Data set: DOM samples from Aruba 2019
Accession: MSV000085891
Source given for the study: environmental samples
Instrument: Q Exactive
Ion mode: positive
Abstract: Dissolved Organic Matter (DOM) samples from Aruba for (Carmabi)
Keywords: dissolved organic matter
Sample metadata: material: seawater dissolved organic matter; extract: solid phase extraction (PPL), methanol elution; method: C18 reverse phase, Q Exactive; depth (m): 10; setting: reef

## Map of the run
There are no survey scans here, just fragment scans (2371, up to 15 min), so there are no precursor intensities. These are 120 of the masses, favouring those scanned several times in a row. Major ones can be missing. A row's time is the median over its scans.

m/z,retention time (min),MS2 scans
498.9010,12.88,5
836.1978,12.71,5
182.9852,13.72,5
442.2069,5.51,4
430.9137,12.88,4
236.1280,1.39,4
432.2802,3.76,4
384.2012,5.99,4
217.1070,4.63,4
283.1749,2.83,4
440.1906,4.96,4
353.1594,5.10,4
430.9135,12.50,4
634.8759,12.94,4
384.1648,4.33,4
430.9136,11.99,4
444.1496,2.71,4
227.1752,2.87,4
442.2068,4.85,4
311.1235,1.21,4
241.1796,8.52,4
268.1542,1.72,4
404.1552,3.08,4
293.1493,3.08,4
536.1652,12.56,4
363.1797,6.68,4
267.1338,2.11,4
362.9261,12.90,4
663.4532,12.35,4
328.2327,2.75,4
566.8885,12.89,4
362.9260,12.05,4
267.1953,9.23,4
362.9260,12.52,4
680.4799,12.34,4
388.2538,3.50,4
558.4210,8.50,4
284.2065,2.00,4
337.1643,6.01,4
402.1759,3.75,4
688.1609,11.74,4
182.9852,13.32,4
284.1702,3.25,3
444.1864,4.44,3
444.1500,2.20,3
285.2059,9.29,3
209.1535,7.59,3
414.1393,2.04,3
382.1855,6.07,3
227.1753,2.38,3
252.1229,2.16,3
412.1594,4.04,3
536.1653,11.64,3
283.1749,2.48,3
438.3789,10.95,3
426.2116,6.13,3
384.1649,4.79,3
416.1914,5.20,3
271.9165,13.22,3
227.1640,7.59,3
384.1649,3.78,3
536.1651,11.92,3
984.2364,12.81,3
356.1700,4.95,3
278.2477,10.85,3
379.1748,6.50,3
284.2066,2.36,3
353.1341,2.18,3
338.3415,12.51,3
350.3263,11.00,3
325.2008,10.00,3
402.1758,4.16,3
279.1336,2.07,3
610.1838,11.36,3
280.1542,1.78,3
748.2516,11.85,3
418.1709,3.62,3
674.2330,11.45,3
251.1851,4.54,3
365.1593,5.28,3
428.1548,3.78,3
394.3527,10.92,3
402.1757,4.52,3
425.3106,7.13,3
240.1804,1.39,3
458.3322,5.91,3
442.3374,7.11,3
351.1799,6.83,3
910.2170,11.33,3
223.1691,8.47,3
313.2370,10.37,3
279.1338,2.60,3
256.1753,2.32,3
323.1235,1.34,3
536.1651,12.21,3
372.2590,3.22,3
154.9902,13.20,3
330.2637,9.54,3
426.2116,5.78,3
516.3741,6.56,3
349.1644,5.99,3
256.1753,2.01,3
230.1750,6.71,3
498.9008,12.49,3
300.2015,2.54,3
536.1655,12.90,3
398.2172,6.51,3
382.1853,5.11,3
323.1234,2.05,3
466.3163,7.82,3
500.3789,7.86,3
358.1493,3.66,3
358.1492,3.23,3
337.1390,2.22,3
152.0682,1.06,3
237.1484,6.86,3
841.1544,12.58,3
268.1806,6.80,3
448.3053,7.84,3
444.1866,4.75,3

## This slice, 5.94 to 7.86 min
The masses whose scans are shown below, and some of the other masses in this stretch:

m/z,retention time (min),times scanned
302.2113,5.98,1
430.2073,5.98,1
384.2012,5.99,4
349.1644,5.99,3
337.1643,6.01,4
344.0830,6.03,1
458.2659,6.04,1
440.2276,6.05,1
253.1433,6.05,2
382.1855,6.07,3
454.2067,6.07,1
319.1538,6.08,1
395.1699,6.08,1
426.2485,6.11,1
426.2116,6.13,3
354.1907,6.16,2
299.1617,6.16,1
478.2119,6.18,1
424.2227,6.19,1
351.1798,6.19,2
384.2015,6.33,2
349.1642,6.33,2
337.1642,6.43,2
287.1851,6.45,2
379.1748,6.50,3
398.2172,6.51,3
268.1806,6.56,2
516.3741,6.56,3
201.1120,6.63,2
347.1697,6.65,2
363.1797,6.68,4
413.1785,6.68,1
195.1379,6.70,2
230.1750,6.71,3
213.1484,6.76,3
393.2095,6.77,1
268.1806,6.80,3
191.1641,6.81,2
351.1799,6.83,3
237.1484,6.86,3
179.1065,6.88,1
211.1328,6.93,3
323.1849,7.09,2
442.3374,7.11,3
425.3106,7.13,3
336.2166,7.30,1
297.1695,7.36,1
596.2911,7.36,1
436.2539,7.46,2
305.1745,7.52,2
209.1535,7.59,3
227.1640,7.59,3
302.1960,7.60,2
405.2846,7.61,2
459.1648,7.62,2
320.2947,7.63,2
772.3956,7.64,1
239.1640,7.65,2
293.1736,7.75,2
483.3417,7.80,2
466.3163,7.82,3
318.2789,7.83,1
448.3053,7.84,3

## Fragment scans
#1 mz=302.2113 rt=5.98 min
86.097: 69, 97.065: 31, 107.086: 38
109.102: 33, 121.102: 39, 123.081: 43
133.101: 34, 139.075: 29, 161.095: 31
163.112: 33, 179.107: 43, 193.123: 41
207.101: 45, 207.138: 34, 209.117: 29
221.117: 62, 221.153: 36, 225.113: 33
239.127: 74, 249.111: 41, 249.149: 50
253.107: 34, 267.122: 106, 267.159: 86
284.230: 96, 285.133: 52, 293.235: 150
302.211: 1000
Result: Small ions: 163.112 C11H15O+, 133.101 C10H13+, 123.081 C8H11O+, 121.102 C9H13+, 109.102 C8H13+, 97.065 C6H9O+, 86.097 C5H12N+. Often a marker: 86.097 (leucine or isoleucine immonium); isomers are possible.

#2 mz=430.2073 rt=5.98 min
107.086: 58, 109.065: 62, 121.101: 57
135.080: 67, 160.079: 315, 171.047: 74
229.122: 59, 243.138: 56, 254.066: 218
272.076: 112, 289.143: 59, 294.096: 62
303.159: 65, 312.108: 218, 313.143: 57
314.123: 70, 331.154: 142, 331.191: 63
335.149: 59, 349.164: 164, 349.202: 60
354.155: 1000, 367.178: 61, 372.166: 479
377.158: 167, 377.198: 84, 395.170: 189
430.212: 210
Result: Composition C20H32NO9+; not identified further. A better scan would help confirm this. Estimated probability 0.92.
Fragment ions:
  430.212: precursor
  395.170: C20H27O8+
  372.166: C17H26NO8+
  354.155: C17H24NO7+
  349.164: C19H25O6+
  335.149: C18H23O6+
  331.154: C19H23O5+
  314.123: C14H20NO7+
  313.143: C19H21O4+
  312.108: C14H18NO7+
  303.159: C18H23O4+
  289.143: C17H21O4+
  272.076: C11H14NO7+
  254.066: C11H12NO6+
  229.122: C15H17O2+
  135.080: C9H11O+
  121.101: C9H13+
  109.065: C7H9O+
  107.086: C8H11+

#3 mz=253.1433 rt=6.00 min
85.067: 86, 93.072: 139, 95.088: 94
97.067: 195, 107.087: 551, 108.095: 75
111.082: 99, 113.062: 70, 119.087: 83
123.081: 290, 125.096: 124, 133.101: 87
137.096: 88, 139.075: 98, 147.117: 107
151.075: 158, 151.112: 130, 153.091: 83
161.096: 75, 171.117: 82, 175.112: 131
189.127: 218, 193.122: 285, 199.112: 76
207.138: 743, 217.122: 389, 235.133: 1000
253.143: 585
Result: Ion C14H21O4+, likely [M+H]+ of C14H20O4; structure open. Estimated probability 0.74.
Fragment ions:
  253.143: precursor
  235.133: C14H19O3+
  217.122: C14H17O2+
  207.138: C13H19O2+
  199.112: C14H15O+
  193.122: C12H17O2+
  189.127: C13H17O+
  175.112: C12H15O+
  171.117: C13H15+
  161.096: C11H13O+
  153.091: C9H13O2+
  151.112: C10H15O+
  151.075: C9H11O2+
  147.117: C11H15+
  139.075: C8H11O2+
  137.096: C9H13O+
  133.101: C10H13+
  125.096: C8H13O+
  123.081: C8H11O+

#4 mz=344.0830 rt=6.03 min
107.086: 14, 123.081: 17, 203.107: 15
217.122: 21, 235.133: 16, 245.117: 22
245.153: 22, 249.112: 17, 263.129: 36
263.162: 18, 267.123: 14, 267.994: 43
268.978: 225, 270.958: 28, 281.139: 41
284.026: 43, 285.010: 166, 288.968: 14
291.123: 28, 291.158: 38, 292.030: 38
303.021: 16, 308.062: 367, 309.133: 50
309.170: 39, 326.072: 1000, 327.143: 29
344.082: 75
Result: Candidate ion formulas, none certain: C11H22NO7S2+ 0.22; C14H19ClN3O3S+ 0.10. Precursor loses H2O to 326.072, 2 H2O to 308.062, C3H9N to 285.010.

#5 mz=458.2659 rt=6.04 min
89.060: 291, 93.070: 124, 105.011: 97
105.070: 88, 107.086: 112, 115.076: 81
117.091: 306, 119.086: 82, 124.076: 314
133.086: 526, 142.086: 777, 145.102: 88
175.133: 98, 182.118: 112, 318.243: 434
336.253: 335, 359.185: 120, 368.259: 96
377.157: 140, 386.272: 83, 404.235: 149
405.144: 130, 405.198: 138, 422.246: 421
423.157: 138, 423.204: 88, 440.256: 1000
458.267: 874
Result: Candidate ion formulas, none certain: C23H41NO6P+ 0.87. The first would be C23H40NO6P as [M+H]+. If C23H41NO6P+: fragments: 440.256 C23H39NO5P+, 422.246 C23H37NO4P+, 404.235 C23H35NO3P+, 336.253 C20H34NO3+, 318.243 C20H32NO2+, 182.118 C10H16NO2+, 175.133 C9H19O3+, 145.102 C11H13+, 142.086 C7H12NO2+, 124.076 C7H10NO+, 119.086 C9H11+, 117.091 C6H13O2+, 115.076 C6H11O2+, 107.086 C8H11+, 105.070 C8H9+, 93.070 C7H9+. Precursor loses H2O to 440.256, 2 H2O to 422.246, 3 H2O to 404.235.

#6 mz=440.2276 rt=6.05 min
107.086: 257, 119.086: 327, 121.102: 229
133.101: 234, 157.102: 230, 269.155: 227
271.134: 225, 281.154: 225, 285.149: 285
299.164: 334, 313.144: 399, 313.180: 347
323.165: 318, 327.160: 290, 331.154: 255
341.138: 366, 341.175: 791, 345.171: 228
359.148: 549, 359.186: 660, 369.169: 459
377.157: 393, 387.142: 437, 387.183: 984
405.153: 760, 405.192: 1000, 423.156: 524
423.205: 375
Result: Ion C22H34NO8+, likely [M+NH4]+ of C22H30O8; structure open. Estimated probability 0.90.
Fragment ions:
  405.192: C22H29O7+
  369.169: C22H25O5+
  359.186: C21H27O5+
  345.171: C20H25O5+
  341.175: C21H25O4+
  331.154: C19H23O5+
  327.160: C20H23O4+
  323.165: C21H23O3+
  313.180: C20H25O3+
  313.144: C19H21O4+
  299.164: C19H23O3+
  281.154: C19H21O2+
  157.102: C12H13+
  133.101: C10H13+
  121.102: C9H13+
  119.086: C9H11+
  107.086: C8H11+

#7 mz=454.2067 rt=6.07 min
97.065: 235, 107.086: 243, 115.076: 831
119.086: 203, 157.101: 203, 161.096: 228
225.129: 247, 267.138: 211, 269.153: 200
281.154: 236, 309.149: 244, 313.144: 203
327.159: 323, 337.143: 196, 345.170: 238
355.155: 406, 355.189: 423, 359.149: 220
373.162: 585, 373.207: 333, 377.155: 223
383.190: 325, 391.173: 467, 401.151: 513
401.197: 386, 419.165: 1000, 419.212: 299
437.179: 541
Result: Ion C22H32NO9+, likely [M+NH4]+ of C22H28O9; structure open. A better scan would help confirm this. Estimated probability 0.93.
Fragment ions:
  359.149: C20H23O6+
  355.155: C21H23O5+
  345.170: C20H25O5+
  337.143: C21H21O4+
  327.159: C20H23O4+
  313.144: C19H21O4+
  309.149: C20H21O3+
  281.154: C19H21O2+
  269.153: C18H21O2+
  225.129: C16H17O+
  161.096: C11H13O+
  157.101: C12H13+
  119.086: C9H11+
  115.076: C6H11O2+
  107.086: C8H11+
  97.065: C6H9O+

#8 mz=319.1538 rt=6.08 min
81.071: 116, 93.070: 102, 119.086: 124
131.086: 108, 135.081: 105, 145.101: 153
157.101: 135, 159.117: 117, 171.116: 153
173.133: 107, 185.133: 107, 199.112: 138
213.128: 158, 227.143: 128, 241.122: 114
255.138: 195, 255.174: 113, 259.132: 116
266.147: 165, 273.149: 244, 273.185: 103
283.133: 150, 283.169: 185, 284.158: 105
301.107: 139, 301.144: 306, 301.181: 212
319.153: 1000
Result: Composition C18H23O5+; not identified further. May be an in-source fragment. Estimated probability 1.00.
Fragment ions:
  319.153: precursor
  301.144: C18H21O4+
  283.133: C18H19O3+
  273.149: C17H21O3+
  259.132: C16H19O3+
  255.138: C17H19O2+
  241.122: C16H17O2+
  227.143: C16H19O+
  213.128: C15H17O+
  199.112: C14H15O+
  185.133: C14H17+
  173.133: C13H17+
  171.116: C13H15+
  159.117: C12H15+
  157.101: C12H13+
  145.101: C11H13+
  135.081: C9H11O+
  131.086: C10H11+
  119.086: C9H11+
  93.070: C7H9+
  81.071: C6H9+

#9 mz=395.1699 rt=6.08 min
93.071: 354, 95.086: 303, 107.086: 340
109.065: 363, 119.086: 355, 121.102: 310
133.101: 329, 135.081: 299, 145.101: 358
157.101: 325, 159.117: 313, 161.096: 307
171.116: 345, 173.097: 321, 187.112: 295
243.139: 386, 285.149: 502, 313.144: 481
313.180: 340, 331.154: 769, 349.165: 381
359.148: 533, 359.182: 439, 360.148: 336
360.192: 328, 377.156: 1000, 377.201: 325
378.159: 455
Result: Composition C20H27O8+; not identified further. Estimated probability 0.98.
Fragment ions:
  349.165: C19H25O6+
  331.154: C19H23O5+
  313.144: C19H21O4+
  285.149: C18H21O3+
  187.112: C13H15O+
  173.097: C12H13O+
  171.116: C13H15+
  161.096: C11H13O+
  159.117: C12H15+
  157.101: C12H13+
  145.101: C11H13+
  135.081: C9H11O+
  133.101: C10H13+
  121.102: C9H13+
  119.086: C9H11+
  109.065: C7H9O+
  107.086: C8H11+
  95.086: C7H11+
  93.071: C7H9+

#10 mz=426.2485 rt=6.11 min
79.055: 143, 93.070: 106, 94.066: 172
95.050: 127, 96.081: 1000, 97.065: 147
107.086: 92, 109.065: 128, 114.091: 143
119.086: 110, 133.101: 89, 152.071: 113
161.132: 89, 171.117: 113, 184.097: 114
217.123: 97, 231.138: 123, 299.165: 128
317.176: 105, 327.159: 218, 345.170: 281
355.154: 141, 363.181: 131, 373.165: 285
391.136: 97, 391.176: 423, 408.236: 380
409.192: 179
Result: Best ion formula, uncertain: C22H36NO7+. The call may need more than this one scan. Estimated probability 0.54.
Fragment ions:
  363.181: C20H27O6+
  345.170: C20H25O5+
  327.159: C20H23O4+
  317.176: C19H25O4+
  299.165: C19H23O3+
  231.138: C15H19O2+
  217.123: C14H17O2+
  184.097: C9H14NO3+
  171.117: C13H15+
  161.132: C12H17+
  152.071: C8H10NO2+
  133.101: C10H13+
  119.086: C9H11+
  109.065: C7H9O+
  107.086: C8H11+
  97.065: C6H9O+
  95.050: C6H7O+
  93.070: C7H9+
  79.055: C6H7+

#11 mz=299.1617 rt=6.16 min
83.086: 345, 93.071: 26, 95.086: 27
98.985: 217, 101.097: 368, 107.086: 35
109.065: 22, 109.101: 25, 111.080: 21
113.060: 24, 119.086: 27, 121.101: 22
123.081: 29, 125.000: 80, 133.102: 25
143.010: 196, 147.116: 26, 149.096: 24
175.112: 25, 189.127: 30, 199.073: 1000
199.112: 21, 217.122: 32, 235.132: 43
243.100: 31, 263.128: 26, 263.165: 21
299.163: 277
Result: Tentatively Bis(2-butoxyethyl) hydrogen phosphate, CCCCOCCOP(=O)(O)OCCOCCCC (C12H27O6P, [M+H]+). Estimated probability 0.60. Likely class: Organic phosphoric acids and derivatives.
Structure candidates for C12H27O6P [M+H]+, most likely first:
  Bis(2-butoxyethyl) hydrogen phosphate, CCCCOCCOP(=O)(O)OCCOCCCC: 60%
  not listed: 40%
Fragment ions:
  299.163: precursor
  199.073: C6H16O5P+
  143.010: C2H8O5P+
  125.000: C2H6O4P+
  101.097: C6H13O+
  98.985: H4O4P+
  83.086: C6H11+

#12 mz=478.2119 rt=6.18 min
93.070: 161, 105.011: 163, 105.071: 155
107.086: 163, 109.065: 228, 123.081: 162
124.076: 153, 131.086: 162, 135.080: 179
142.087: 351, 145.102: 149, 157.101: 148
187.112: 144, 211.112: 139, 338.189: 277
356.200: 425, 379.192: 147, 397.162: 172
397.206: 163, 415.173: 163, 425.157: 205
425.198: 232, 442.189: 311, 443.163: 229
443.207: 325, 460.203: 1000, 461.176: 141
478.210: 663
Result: Precursor loses H2O to 460.203. Small ions: 157.101 C12H13+, 145.102 C11H13+, 142.087 C7H12NO2+, 135.080 C9H11O+, 131.086 C10H11+, 124.076 C7H10NO+, 123.081 C8H11O+, 109.065 C7H9O+, 107.086 C8H11+, 93.070 C7H9+.

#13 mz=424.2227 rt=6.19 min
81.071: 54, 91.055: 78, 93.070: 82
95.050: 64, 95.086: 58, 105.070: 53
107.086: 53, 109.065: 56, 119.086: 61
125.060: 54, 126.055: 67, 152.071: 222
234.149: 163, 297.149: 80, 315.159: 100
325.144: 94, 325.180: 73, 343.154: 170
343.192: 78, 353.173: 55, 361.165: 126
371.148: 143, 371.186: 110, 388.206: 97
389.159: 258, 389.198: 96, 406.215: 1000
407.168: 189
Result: Small ions: 152.071 C8H10NO2+, 126.055 C6H8NO2+, 125.060 C7H9O2+, 119.086 C9H11+, 109.065 C7H9O+, 107.086 C8H11+, 105.070 C8H9+, 95.086 C7H11+, 95.050 C6H7O+, 93.070 C7H9+, 91.055 C7H7+.

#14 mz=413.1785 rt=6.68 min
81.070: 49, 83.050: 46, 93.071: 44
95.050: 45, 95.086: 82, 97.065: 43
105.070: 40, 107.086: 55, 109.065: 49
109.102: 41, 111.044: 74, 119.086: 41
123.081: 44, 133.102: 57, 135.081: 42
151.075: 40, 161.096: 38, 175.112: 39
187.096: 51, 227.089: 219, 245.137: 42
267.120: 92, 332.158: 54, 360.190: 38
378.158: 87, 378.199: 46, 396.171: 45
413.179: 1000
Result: Best ion formula, uncertain: C18H30NaO9+. Another ion of the same compound would help confirm this. Estimated probability 0.66.
Fragment ions:
  413.179: precursor
  227.089: C9H16NaO5+
  187.096: C9H15O4+
  175.112: C12H15O+
  161.096: C11H13O+
  151.075: C9H11O2+
  135.081: C9H11O+
  133.102: C10H13+
  123.081: C8H11O+
  119.086: C9H11+
  111.044: C6H7O2+
  109.102: C8H13+
  109.065: C7H9O+
  107.086: C8H11+
  105.070: C8H9+
  97.065: C6H9O+
  95.086: C7H11+
  95.050: C6H7O+
  93.071: C7H9+
  83.050: C5H7O+
  81.070: C6H9+

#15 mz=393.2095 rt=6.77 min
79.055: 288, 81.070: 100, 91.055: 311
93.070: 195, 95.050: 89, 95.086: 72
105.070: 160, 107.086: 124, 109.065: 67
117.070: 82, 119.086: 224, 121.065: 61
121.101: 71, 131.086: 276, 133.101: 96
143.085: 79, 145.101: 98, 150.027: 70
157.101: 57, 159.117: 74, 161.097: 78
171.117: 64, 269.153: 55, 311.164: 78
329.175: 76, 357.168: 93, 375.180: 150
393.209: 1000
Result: Small ions: 171.117 C13H15+, 157.101 C12H13+, 145.101 C11H13+, 143.085 C11H11+, 133.101 C10H13+, 131.086 C10H11+, 121.101 C9H13+, 121.065 C8H9O+, 119.086 C9H11+, 117.070 C9H9+, 109.065 C7H9O+, 107.086 C8H11+, 105.070 C8H9+, 95.050 C6H7O+, 93.070 C7H9+, 91.055 C7H7+, 81.070 C6H9+. Often a marker: 91.055 (benzyl or tropylium); isomers are possible.

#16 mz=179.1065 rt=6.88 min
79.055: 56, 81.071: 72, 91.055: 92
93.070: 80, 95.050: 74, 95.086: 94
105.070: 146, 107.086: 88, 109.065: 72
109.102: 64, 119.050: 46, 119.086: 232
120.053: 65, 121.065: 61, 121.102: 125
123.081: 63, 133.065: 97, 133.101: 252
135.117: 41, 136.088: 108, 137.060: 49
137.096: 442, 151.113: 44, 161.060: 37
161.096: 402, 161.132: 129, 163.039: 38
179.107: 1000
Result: Ion C11H15O2+, likely [M+H]+ of C11H14O2; structure open. Estimated probability 0.80. Likely class: Organooxygen compounds.
Structure candidates for C11H14O2 [M+H]+, most likely first:
  3-acetyl-2,4,4-trimethylcyclohexa-2,5-dien-1-one, CC(=O)C1=C(C)C(=O)C=CC1(C)C: 16%
  2,6-dimethyl-6-(2-oxopropyl)cyclohexa-2,4-dien-1-one, CC(=O)CC1(C)C=CC=C(C)C1=O: 10%
  5-acetyl-4,6,6-trimethylcyclohexa-2,4-dien-1-one, CC(=O)C1=C(C)C=CC(=O)C1(C)C: 7%
  not listed: 67%
Fragment ions:
  179.107: precursor
  161.096: C11H13O+
  151.113: C10H15O+
  137.096: C9H13O+
  137.060: C8H9O2+
  136.088: C9H12O+•
  135.117: C10H15+
  133.101: C10H13+
  133.065: C9H9O+
  123.081: C8H11O+
  121.102: C9H13+
  121.065: C8H9O+
  119.086: C9H11+
  119.050: C8H7O+
  109.102: C8H13+
  109.065: C7H9O+
  107.086: C8H11+
  105.070: C8H9+
  95.086: C7H11+
  95.050: C6H7O+
  93.070: C7H9+
  91.055: C7H7+
  81.071: C6H9+
  79.055: C6H7+

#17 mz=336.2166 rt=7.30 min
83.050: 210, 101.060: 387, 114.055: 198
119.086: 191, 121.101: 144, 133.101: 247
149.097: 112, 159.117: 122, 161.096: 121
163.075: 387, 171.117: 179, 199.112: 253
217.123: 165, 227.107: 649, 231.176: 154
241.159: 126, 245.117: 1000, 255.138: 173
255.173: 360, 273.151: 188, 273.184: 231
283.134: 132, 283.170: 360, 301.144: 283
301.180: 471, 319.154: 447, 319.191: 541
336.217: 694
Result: Ion C19H30NO4+, likely [M+NH4]+ of C19H26O4; structure open. Estimated probability 0.95.
Fragment ions:
  336.217: precursor
  319.191: C19H27O4+
  301.180: C19H25O3+
  283.170: C19H23O2+
  255.138: C17H19O2+
  241.159: C17H21O+
  231.176: C16H23O+
  217.123: C14H17O2+
  171.117: C13H15+
  163.075: C10H11O2+
  161.096: C11H13O+
  159.117: C12H15+
  149.097: C10H13O+
  133.101: C10H13+
  121.101: C9H13+
  119.086: C9H11+
  101.060: C5H9O2+
  83.050: C5H7O+

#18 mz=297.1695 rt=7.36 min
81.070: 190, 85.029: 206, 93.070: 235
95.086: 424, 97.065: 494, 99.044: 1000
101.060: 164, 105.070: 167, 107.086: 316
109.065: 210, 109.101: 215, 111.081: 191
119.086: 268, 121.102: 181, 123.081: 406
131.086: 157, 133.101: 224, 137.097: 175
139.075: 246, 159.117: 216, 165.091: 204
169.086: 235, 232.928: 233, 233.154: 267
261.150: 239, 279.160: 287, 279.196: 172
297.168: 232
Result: Composition C16H25O5+; not identified further. Estimated probability 0.97.
Fragment ions:
  297.168: precursor
  279.160: C16H23O4+
  261.150: C16H21O3+
  233.154: C15H21O2+
  169.086: C9H13O3+
  165.091: C10H13O2+
  159.117: C12H15+
  139.075: C8H11O2+
  137.097: C9H13O+
  133.101: C10H13+
  131.086: C10H11+
  123.081: C8H11O+
  121.102: C9H13+
  119.086: C9H11+
  111.081: C7H11O+
  109.101: C8H13+
  109.065: C7H9O+
  107.086: C8H11+
  105.070: C8H9+
  101.060: C5H9O2+
  99.044: C5H7O2+
  97.065: C6H9O+
  95.086: C7H11+
  93.070: C7H9+
  85.029: C4H5O2+
  81.070: C6H9+

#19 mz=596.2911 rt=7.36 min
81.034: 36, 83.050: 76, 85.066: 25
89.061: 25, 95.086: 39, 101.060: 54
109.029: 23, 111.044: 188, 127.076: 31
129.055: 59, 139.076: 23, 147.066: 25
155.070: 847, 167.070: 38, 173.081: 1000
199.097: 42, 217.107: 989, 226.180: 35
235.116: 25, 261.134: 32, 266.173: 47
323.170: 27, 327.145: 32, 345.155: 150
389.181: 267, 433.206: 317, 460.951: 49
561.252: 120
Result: Ion C26H46NO14+, likely [M+NH4]+ of C26H42O14; structure open. Estimated probability 0.91. Likely class: Carboxylic acids and derivatives.
Structure candidates for C26H42O14 [M+NH4]+, most likely first:
  O=C(O)CCCCC(=O)OCCOCCOC(=O)CCCCC(=O)OCCOCCOC(=O)CCCCC(=O)O (in silico): 19%
  not listed: 81%
Fragment ions:
  389.181: C18H29O9+
  345.155: C16H25O8+
  217.107: C10H17O5+
  199.097: C10H15O4+
  173.081: C8H13O4+
  155.070: C8H11O3+
  129.055: C6H9O3+
  111.044: C6H7O2+
  101.060: C5H9O2+
  83.050: C5H7O+

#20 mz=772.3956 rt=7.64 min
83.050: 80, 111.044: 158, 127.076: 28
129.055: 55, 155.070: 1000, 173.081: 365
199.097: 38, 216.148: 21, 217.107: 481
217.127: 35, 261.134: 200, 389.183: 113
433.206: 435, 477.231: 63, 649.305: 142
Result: Ion C34H62NO18+, likely [M+NH4]+ of C34H58O18; structure open. Estimated probability 0.91.
Fragment ions:
  261.134: C12H21O6+
  217.107: C10H17O5+
  173.081: C8H13O4+
  155.070: C8H11O3+
  129.055: C6H9O3+
  111.044: C6H7O2+
  83.050: C5H7O+

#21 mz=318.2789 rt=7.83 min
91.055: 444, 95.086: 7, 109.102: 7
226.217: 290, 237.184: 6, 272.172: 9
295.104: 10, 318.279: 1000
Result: Composition C21H36NO+; not identified further. Estimated probability 1.00. Likely class: Benzene and substituted derivatives.
Fragment ions:
  318.279: precursor
  226.217: C14H28NO+
  91.055: C7H7+

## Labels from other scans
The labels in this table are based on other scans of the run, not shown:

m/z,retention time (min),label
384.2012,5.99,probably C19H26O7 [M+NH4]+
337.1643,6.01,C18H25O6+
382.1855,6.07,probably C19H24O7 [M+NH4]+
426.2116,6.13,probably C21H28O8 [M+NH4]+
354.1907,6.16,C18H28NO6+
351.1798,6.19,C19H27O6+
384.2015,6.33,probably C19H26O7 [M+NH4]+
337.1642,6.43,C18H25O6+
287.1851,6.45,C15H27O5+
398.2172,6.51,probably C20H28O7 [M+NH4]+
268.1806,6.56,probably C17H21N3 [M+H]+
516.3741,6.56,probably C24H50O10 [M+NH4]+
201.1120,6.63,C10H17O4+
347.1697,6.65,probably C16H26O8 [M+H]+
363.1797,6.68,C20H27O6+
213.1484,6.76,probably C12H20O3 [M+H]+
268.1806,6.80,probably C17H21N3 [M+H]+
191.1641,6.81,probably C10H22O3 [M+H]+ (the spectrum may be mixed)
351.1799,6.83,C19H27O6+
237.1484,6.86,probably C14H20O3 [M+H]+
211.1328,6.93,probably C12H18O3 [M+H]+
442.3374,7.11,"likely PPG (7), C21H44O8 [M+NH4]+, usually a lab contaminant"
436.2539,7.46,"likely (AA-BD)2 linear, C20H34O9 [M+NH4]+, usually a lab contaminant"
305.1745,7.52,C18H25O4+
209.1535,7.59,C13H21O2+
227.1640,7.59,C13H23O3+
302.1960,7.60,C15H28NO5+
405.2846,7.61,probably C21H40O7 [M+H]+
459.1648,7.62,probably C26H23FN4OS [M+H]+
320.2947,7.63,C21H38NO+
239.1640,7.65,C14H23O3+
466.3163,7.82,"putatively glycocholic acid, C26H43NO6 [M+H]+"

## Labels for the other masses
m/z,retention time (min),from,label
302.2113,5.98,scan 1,unknown
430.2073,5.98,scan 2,probably C20H32NO9+
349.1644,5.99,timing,probably [M+H-H2O]+ of the molecule that gives 384.2012 (C19H26O7)
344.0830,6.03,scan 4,unknown
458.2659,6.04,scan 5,unknown
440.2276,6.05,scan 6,probably C22H30O8 [M+NH4]+
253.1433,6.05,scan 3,probably C14H20O4 [M+H]+
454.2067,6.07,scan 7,probably C22H28O9 [M+NH4]+
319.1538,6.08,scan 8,C18H23O5+
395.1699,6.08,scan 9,C20H27O8+
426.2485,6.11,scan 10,tentatively C22H36NO7+
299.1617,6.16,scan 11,"tentatively Bis(2-butoxyethyl) hydrogen phosphate, C12H27O6P [M+H]+, usually a lab contaminant"
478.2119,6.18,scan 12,unknown
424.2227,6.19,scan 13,unknown
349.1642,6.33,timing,probably [M+H-H2O]+ of the molecule that gives 384.2015 (C19H26O7)
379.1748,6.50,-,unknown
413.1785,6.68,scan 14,tentatively C18H30NaO9+
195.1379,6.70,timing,probably [M+H-H2O]+ of the molecule that gives 213.1484 (C12H20O3)
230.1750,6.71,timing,probably [M+NH4]+ of the molecule that gives 213.1484 (C12H20O3)
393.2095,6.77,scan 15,unknown
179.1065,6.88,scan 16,probably C11H14O2 [M+H]+
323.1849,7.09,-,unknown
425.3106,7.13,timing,"probably [M+H]+ of the molecule that gives 442.3374 (likely PPG (7)), usually a lab contaminant"
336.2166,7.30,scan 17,probably C19H26O4 [M+NH4]+
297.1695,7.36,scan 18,C16H25O5+
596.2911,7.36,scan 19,probably C26H42O14 [M+NH4]+
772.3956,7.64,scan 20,probably C34H58O18 [M+NH4]+
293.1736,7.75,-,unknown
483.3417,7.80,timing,probably [M+NH4]+ of the molecule that gives 466.3163 (putatively glycocholic acid)
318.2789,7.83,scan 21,C21H36NO+
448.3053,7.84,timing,probably [M+H-H2O]+ of the molecule that gives 466.3163 (putatively glycocholic acid)

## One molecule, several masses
- At 5.99 min, 2 masses probably come from one molecule, C19H26O7: 384.2012 [M+NH4]+ and 349.1644 [M+H-H2O]+.
- At 6.33 min, 2 masses probably come from one molecule, C19H26O7: 384.2015 [M+NH4]+ and 349.1642 [M+H-H2O]+.
- At 6.76 min, 3 masses probably come from one molecule, C12H20O3: 213.1484 [M+H]+, 230.1750 [M+NH4]+ and 195.1379 [M+H-H2O]+.
- At 7.11 min, 2 masses probably come from one molecule, likely PPG (7) (C21H44O8), usually a lab contaminant: 442.3374 [M+NH4]+ and 425.3106 [M+H]+.
- At 7.82 min, 3 masses probably come from one molecule, putatively glycocholic acid (C26H43NO6): 466.3163 [M+H]+, 483.3417 [M+NH4]+ and 448.3053 [M+H-H2O]+.